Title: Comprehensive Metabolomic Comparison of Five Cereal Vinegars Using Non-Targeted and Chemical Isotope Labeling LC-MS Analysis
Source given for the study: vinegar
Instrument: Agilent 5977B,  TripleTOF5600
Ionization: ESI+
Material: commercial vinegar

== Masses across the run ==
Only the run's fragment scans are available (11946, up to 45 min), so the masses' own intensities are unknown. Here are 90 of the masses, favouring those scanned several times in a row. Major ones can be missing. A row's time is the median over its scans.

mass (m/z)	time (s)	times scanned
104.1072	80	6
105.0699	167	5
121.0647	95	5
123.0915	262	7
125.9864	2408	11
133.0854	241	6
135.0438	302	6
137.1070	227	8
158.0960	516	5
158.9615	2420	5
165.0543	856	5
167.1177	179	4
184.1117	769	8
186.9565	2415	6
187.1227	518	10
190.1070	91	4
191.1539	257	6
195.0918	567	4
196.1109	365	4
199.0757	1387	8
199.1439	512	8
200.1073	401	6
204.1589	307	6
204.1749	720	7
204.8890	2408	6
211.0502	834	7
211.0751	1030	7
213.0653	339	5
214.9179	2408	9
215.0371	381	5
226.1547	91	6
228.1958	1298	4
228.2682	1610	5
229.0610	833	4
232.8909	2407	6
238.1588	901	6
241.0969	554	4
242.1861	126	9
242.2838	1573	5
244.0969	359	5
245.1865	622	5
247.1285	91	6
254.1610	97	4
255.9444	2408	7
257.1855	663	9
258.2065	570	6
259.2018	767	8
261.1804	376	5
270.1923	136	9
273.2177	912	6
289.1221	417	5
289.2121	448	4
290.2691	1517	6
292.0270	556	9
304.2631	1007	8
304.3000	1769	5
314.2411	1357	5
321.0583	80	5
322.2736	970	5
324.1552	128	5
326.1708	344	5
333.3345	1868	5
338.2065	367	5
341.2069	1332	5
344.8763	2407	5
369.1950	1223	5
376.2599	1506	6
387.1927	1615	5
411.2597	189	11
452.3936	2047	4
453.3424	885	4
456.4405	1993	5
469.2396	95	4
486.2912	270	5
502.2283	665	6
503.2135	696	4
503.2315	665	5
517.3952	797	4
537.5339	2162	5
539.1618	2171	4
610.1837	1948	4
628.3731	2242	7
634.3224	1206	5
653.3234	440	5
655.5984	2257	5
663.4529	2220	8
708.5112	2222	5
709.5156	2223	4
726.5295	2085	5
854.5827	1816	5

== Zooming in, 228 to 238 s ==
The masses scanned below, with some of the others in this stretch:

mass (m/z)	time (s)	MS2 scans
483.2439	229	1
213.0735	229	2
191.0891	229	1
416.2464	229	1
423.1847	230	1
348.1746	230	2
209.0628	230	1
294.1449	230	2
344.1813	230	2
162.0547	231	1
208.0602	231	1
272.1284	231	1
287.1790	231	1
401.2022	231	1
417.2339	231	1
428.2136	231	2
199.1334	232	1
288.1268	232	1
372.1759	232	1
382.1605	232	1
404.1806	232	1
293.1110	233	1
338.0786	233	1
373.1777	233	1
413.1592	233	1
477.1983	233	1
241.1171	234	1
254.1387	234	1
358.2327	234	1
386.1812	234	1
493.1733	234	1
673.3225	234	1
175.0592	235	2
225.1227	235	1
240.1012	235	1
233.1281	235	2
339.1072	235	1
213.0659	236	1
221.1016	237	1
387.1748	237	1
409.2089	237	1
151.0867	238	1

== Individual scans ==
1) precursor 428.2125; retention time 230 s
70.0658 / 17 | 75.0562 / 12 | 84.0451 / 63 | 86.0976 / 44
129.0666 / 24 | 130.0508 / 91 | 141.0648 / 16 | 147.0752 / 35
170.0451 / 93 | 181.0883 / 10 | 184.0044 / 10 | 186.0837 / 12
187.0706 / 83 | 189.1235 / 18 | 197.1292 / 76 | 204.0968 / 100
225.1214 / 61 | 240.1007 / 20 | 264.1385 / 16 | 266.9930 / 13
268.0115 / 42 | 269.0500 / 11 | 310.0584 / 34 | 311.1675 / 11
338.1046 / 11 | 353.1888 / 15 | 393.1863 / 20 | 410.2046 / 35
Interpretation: Mass differences fit H2O to 410.2046. Fragment formulas: 197.1292 C10H17N2O2+, 170.0451 C7H8NO4+, 130.0508 C5H8NO3+. Likely formula C18H29N5O7 ([M+H]+, ion C18H30N5O7+). Estimated probability 0.96. Class: Polypeptides.

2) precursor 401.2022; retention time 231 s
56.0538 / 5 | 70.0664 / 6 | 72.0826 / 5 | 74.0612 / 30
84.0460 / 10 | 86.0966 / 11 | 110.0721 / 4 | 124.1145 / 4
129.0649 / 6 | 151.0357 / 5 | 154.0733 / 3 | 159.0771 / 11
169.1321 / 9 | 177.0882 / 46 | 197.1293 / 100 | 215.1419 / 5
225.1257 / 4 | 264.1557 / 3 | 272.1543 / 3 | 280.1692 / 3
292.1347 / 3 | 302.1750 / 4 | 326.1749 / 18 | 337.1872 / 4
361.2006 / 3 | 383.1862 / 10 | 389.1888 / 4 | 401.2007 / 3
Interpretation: Peaks explained: 197.1293 C10H17N2O2+, 177.0882 C6H13N2O4+, 74.0612 C3H8NO+. Likely formula C17H28N4O7 ([M+H]+, ion C17H29N4O7+). Estimated probability 0.86. Class: Polypeptides.

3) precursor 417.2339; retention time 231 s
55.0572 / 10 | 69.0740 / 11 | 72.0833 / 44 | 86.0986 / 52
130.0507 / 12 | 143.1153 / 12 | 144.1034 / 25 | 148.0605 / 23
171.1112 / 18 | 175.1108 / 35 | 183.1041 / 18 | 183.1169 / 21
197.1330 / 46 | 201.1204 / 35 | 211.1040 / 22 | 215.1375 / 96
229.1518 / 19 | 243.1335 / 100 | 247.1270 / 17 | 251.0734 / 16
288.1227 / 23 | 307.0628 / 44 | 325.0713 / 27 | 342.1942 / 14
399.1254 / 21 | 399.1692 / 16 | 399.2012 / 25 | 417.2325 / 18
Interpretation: Best ion formula, uncertain: C18H33N4O7+.

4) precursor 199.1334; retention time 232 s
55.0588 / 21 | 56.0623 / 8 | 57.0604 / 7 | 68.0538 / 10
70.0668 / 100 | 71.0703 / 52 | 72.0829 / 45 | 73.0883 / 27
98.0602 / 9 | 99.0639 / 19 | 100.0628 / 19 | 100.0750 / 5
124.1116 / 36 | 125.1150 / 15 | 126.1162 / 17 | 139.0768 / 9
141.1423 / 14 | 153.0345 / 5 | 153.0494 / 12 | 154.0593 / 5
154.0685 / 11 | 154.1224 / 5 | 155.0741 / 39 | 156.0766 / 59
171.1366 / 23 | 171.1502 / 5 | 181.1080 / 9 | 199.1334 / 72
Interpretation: Low-mass fragments fit 139.0768 C8H11O2+.

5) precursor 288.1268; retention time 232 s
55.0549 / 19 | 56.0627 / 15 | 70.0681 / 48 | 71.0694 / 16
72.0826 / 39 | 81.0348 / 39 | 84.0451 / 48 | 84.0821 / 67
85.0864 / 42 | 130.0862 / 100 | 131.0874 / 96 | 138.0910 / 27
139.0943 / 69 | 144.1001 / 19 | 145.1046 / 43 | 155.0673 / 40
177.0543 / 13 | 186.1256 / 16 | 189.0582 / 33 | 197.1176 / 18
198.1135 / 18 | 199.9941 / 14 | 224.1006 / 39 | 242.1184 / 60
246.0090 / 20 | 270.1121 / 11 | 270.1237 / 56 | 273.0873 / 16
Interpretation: Low-mass fragments fit 84.0821 C5H10N+, 84.0451 C4H6NO+, 81.0348 C5H5O+, 55.0549 C4H7+. Often a marker: 84.0821 (lysine or pipecolate immonium), 84.0451 (glutamate or glutamine fragment); isomers are possible.

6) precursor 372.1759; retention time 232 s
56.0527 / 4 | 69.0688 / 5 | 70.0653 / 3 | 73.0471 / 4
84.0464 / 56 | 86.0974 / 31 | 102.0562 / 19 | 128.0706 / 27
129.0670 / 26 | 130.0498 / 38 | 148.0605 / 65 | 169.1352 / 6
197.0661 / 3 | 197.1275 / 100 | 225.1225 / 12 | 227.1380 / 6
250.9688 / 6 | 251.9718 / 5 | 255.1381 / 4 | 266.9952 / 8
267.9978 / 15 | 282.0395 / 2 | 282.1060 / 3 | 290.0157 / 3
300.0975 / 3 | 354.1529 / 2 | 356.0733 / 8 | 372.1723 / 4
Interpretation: Peaks explained: 197.1275 C10H17N2O2+, 148.0605 C5H10NO4+. Likely formula C16H25N3O7 ([M+H]+, ion C16H26N3O7+). Estimated probability 0.89. Class: Polypeptides.
Candidates, with the chance of each: CC(C)CC(NC(=O)C1CCC(=O)N1)C(=O)NC(CCC(=O)O)C(=O)O as [M+H]+ (in silico): 15% | Glu-Leu-Glu, CC(C)CC(NC(=O)C(N)CCC(=O)O)C(=O)NC(CCC(=O)O)C(=O)O as [M+H-H2O]+: 10% | none of these: 75%

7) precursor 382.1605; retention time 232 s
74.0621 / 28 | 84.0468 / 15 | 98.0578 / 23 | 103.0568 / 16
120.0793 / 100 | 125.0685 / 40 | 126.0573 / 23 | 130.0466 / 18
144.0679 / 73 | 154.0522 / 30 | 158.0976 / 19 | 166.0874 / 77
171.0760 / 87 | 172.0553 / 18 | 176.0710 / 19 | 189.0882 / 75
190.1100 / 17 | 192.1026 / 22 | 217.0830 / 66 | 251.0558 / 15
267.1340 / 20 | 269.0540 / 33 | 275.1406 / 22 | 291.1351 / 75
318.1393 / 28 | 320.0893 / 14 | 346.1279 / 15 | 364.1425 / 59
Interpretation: Low-mass fragments fit 158.0976 C11H12N+. Candidate ion formulas, none certain: C17H24N3O7+, score 0.13.

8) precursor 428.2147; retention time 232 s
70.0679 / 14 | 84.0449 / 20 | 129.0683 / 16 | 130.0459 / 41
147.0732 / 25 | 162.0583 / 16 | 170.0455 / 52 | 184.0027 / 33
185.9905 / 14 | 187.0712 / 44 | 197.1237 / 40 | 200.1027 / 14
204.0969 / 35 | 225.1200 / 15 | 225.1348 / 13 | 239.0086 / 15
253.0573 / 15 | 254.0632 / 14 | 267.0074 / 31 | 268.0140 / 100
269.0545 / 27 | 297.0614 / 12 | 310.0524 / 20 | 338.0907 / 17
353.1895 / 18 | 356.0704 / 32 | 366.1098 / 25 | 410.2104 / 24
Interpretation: Mass differences fit C8H13NO5 to 225.1348. Ion formula C18H30N5O7+; adduct and structure open. A better scan would help confirm this.

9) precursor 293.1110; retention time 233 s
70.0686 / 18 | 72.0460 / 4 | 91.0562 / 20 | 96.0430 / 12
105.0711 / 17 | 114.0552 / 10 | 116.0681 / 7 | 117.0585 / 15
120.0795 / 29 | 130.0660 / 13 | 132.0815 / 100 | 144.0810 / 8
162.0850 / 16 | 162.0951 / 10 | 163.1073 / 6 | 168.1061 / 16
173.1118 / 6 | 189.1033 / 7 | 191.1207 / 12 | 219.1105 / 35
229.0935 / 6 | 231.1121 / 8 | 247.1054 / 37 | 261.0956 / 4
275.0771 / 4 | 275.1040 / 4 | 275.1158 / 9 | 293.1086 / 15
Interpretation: Peaks explained: 132.0815 C9H10N+, 130.0660 C9H8N+, 105.0711 C8H9+. Likely formula C14H16N2O5 ([M+H]+, ion C14H17N2O5+). Estimated probability 0.91. Class: Carboxylic acids and derivatives.

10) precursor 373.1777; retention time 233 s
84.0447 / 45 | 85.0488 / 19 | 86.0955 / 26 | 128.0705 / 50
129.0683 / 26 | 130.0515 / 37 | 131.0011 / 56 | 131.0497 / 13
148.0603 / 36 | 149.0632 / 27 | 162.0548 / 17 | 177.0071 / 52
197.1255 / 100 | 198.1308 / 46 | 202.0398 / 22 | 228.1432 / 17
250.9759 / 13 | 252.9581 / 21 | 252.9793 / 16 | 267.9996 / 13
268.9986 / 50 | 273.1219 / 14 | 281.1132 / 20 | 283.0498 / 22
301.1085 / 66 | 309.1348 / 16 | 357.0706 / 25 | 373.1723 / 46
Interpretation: Low-mass fragments fit 86.0955 C5H12N+, 84.0447 C4H6NO+. Often a marker: 86.0955 (leucine or isoleucine immonium), 84.0447 (glutamate or glutamine fragment); isomers are possible.

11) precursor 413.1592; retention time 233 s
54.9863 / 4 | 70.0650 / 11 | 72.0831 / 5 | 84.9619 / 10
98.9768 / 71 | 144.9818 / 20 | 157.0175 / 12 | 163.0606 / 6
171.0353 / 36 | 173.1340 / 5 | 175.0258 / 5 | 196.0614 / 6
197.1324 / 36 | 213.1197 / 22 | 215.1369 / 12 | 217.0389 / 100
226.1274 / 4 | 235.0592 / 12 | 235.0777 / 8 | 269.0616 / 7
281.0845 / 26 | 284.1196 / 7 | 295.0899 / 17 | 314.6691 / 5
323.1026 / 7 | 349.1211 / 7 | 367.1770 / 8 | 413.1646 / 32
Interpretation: Low-mass fragments fit 173.1340 C13H17+, 70.0650 C4H8N+.

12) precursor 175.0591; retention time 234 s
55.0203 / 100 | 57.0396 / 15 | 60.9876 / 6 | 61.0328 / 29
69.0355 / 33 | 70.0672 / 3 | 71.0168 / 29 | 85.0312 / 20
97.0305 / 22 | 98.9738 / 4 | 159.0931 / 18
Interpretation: Best ion formula, uncertain: C7H11O5+. This spectrum alone may not be enough to confirm it. Some main peaks are unassigned, so the spectrum may be mixed.

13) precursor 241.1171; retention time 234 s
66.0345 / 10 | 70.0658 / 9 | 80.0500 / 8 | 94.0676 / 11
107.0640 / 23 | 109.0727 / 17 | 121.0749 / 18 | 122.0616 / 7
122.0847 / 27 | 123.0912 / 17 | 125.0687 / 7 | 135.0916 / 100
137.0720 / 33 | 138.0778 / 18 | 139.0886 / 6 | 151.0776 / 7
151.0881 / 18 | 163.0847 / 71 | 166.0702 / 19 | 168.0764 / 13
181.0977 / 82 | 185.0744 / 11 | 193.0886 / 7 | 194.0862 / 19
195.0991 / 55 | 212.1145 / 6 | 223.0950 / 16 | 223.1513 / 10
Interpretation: Mass differences fit C2H4O2 to 181.0977. Best ion formula, uncertain: C11H17N2O4+. Estimated probability 0.54.

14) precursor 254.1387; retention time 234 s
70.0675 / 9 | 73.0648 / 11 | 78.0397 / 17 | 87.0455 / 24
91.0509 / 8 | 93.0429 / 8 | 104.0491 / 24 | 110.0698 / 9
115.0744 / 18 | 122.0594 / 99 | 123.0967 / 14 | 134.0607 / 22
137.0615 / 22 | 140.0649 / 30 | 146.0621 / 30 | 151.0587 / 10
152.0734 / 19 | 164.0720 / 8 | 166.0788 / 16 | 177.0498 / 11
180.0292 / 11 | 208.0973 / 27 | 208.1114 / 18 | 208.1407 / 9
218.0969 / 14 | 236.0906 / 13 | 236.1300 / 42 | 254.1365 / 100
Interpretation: Mass differences fit H2O to 236.1300, C2H6O to 208.0973.

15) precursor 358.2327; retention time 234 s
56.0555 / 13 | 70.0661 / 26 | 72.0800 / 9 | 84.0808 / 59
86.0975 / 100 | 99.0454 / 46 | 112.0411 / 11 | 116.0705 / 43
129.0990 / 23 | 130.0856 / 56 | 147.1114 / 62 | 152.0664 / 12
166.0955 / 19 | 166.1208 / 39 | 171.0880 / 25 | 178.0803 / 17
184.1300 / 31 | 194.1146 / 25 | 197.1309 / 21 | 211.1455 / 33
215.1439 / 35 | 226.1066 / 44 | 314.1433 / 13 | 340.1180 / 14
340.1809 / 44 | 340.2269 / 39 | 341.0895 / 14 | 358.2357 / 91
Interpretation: Peaks explained: 226.1066 C11H16NO4+, 130.0856 C6H12NO2+, 116.0705 C5H10NO2+, 99.0454 C5H7O2+, 86.0975 C5H12N+, 84.0808 C5H10N+. Best ion formula, uncertain: C17H32N3O5+. Estimated probability 0.81.

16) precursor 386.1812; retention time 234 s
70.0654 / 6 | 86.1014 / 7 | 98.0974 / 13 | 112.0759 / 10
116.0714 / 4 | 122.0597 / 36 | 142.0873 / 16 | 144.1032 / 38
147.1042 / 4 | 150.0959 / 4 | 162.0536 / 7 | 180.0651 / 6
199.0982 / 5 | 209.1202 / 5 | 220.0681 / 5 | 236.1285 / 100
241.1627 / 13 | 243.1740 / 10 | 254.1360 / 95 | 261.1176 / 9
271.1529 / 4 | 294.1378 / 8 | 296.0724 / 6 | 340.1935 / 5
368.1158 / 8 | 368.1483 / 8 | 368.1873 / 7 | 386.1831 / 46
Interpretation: Low-mass fragments fit 144.1032 C7H14NO2+, 142.0873 C7H12NO2+, 98.0974 C6H12N+, 70.0654 C4H8N+.

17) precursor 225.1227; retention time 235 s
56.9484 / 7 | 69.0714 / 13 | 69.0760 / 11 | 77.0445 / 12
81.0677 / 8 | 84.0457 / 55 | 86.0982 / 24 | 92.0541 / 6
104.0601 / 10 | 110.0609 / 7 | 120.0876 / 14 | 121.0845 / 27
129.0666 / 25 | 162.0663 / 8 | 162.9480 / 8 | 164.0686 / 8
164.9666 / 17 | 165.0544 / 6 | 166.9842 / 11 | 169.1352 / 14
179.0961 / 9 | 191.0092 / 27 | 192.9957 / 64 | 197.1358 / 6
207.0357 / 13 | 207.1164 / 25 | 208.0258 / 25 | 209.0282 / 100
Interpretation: Assigned product ions: 129.0666 C5H9N2O2+, 84.0457 C4H6NO+. Likely formula C11H16N2O3 ([M+H]+, ion C11H17N2O3+). Some main peaks are unassigned, so the spectrum may be mixed.

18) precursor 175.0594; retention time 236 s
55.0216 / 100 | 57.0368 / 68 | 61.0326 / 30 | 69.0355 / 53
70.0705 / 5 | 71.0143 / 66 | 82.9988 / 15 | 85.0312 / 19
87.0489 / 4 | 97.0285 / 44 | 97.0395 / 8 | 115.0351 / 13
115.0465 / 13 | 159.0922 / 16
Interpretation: Best ion formula, uncertain: C7H11O5+. This spectrum alone may not be enough to confirm it. Some main peaks are unassigned, so the spectrum may be mixed.

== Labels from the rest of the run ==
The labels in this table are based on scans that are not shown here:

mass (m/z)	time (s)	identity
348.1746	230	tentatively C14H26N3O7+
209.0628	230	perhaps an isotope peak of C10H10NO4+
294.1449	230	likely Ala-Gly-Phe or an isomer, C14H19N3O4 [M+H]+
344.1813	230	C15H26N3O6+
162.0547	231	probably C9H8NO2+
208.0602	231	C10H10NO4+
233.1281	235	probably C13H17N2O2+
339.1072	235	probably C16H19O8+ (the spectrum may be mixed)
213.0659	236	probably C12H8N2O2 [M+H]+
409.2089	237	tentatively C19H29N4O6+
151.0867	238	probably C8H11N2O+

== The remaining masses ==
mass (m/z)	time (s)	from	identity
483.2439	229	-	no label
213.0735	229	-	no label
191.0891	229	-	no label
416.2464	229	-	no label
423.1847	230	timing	probably [M+Na]+ of the molecule that gives 401.2022 (C17H28N4O7)
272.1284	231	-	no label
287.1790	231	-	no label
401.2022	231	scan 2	probably C17H28N4O7 [M+H]+
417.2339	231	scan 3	tentatively C18H33N4O7+
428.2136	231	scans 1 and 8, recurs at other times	probably C18H29N5O7 [M+H]+ (perhaps background, or a peak's tail)
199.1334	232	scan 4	no label
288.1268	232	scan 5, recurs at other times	no label (perhaps background, or a peak's tail)
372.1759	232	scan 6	probably C16H25N3O7 [M+H]+
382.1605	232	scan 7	no label
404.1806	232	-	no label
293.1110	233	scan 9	probably C14H16N2O5 [M+H]+
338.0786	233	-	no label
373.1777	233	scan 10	no label
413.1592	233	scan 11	no label
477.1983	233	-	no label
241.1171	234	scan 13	tentatively C11H17N2O4+
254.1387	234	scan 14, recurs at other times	no label (perhaps background, or a peak's tail)
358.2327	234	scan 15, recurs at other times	tentatively C17H32N3O5+ (perhaps background, or a peak's tail)
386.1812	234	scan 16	no label
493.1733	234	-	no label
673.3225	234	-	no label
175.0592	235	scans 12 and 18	tentatively C7H11O5+ (the spectrum may be mixed)
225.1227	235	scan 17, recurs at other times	probably C11H16N2O3 [M+H]+ (the spectrum may be mixed) (perhaps background, or a peak's tail)
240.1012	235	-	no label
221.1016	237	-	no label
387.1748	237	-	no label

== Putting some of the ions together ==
- At 231 s, 2 masses probably come from one molecule, C17H28N4O7: 401.2022 [M+H]+ and 423.1847 [M+Na]+.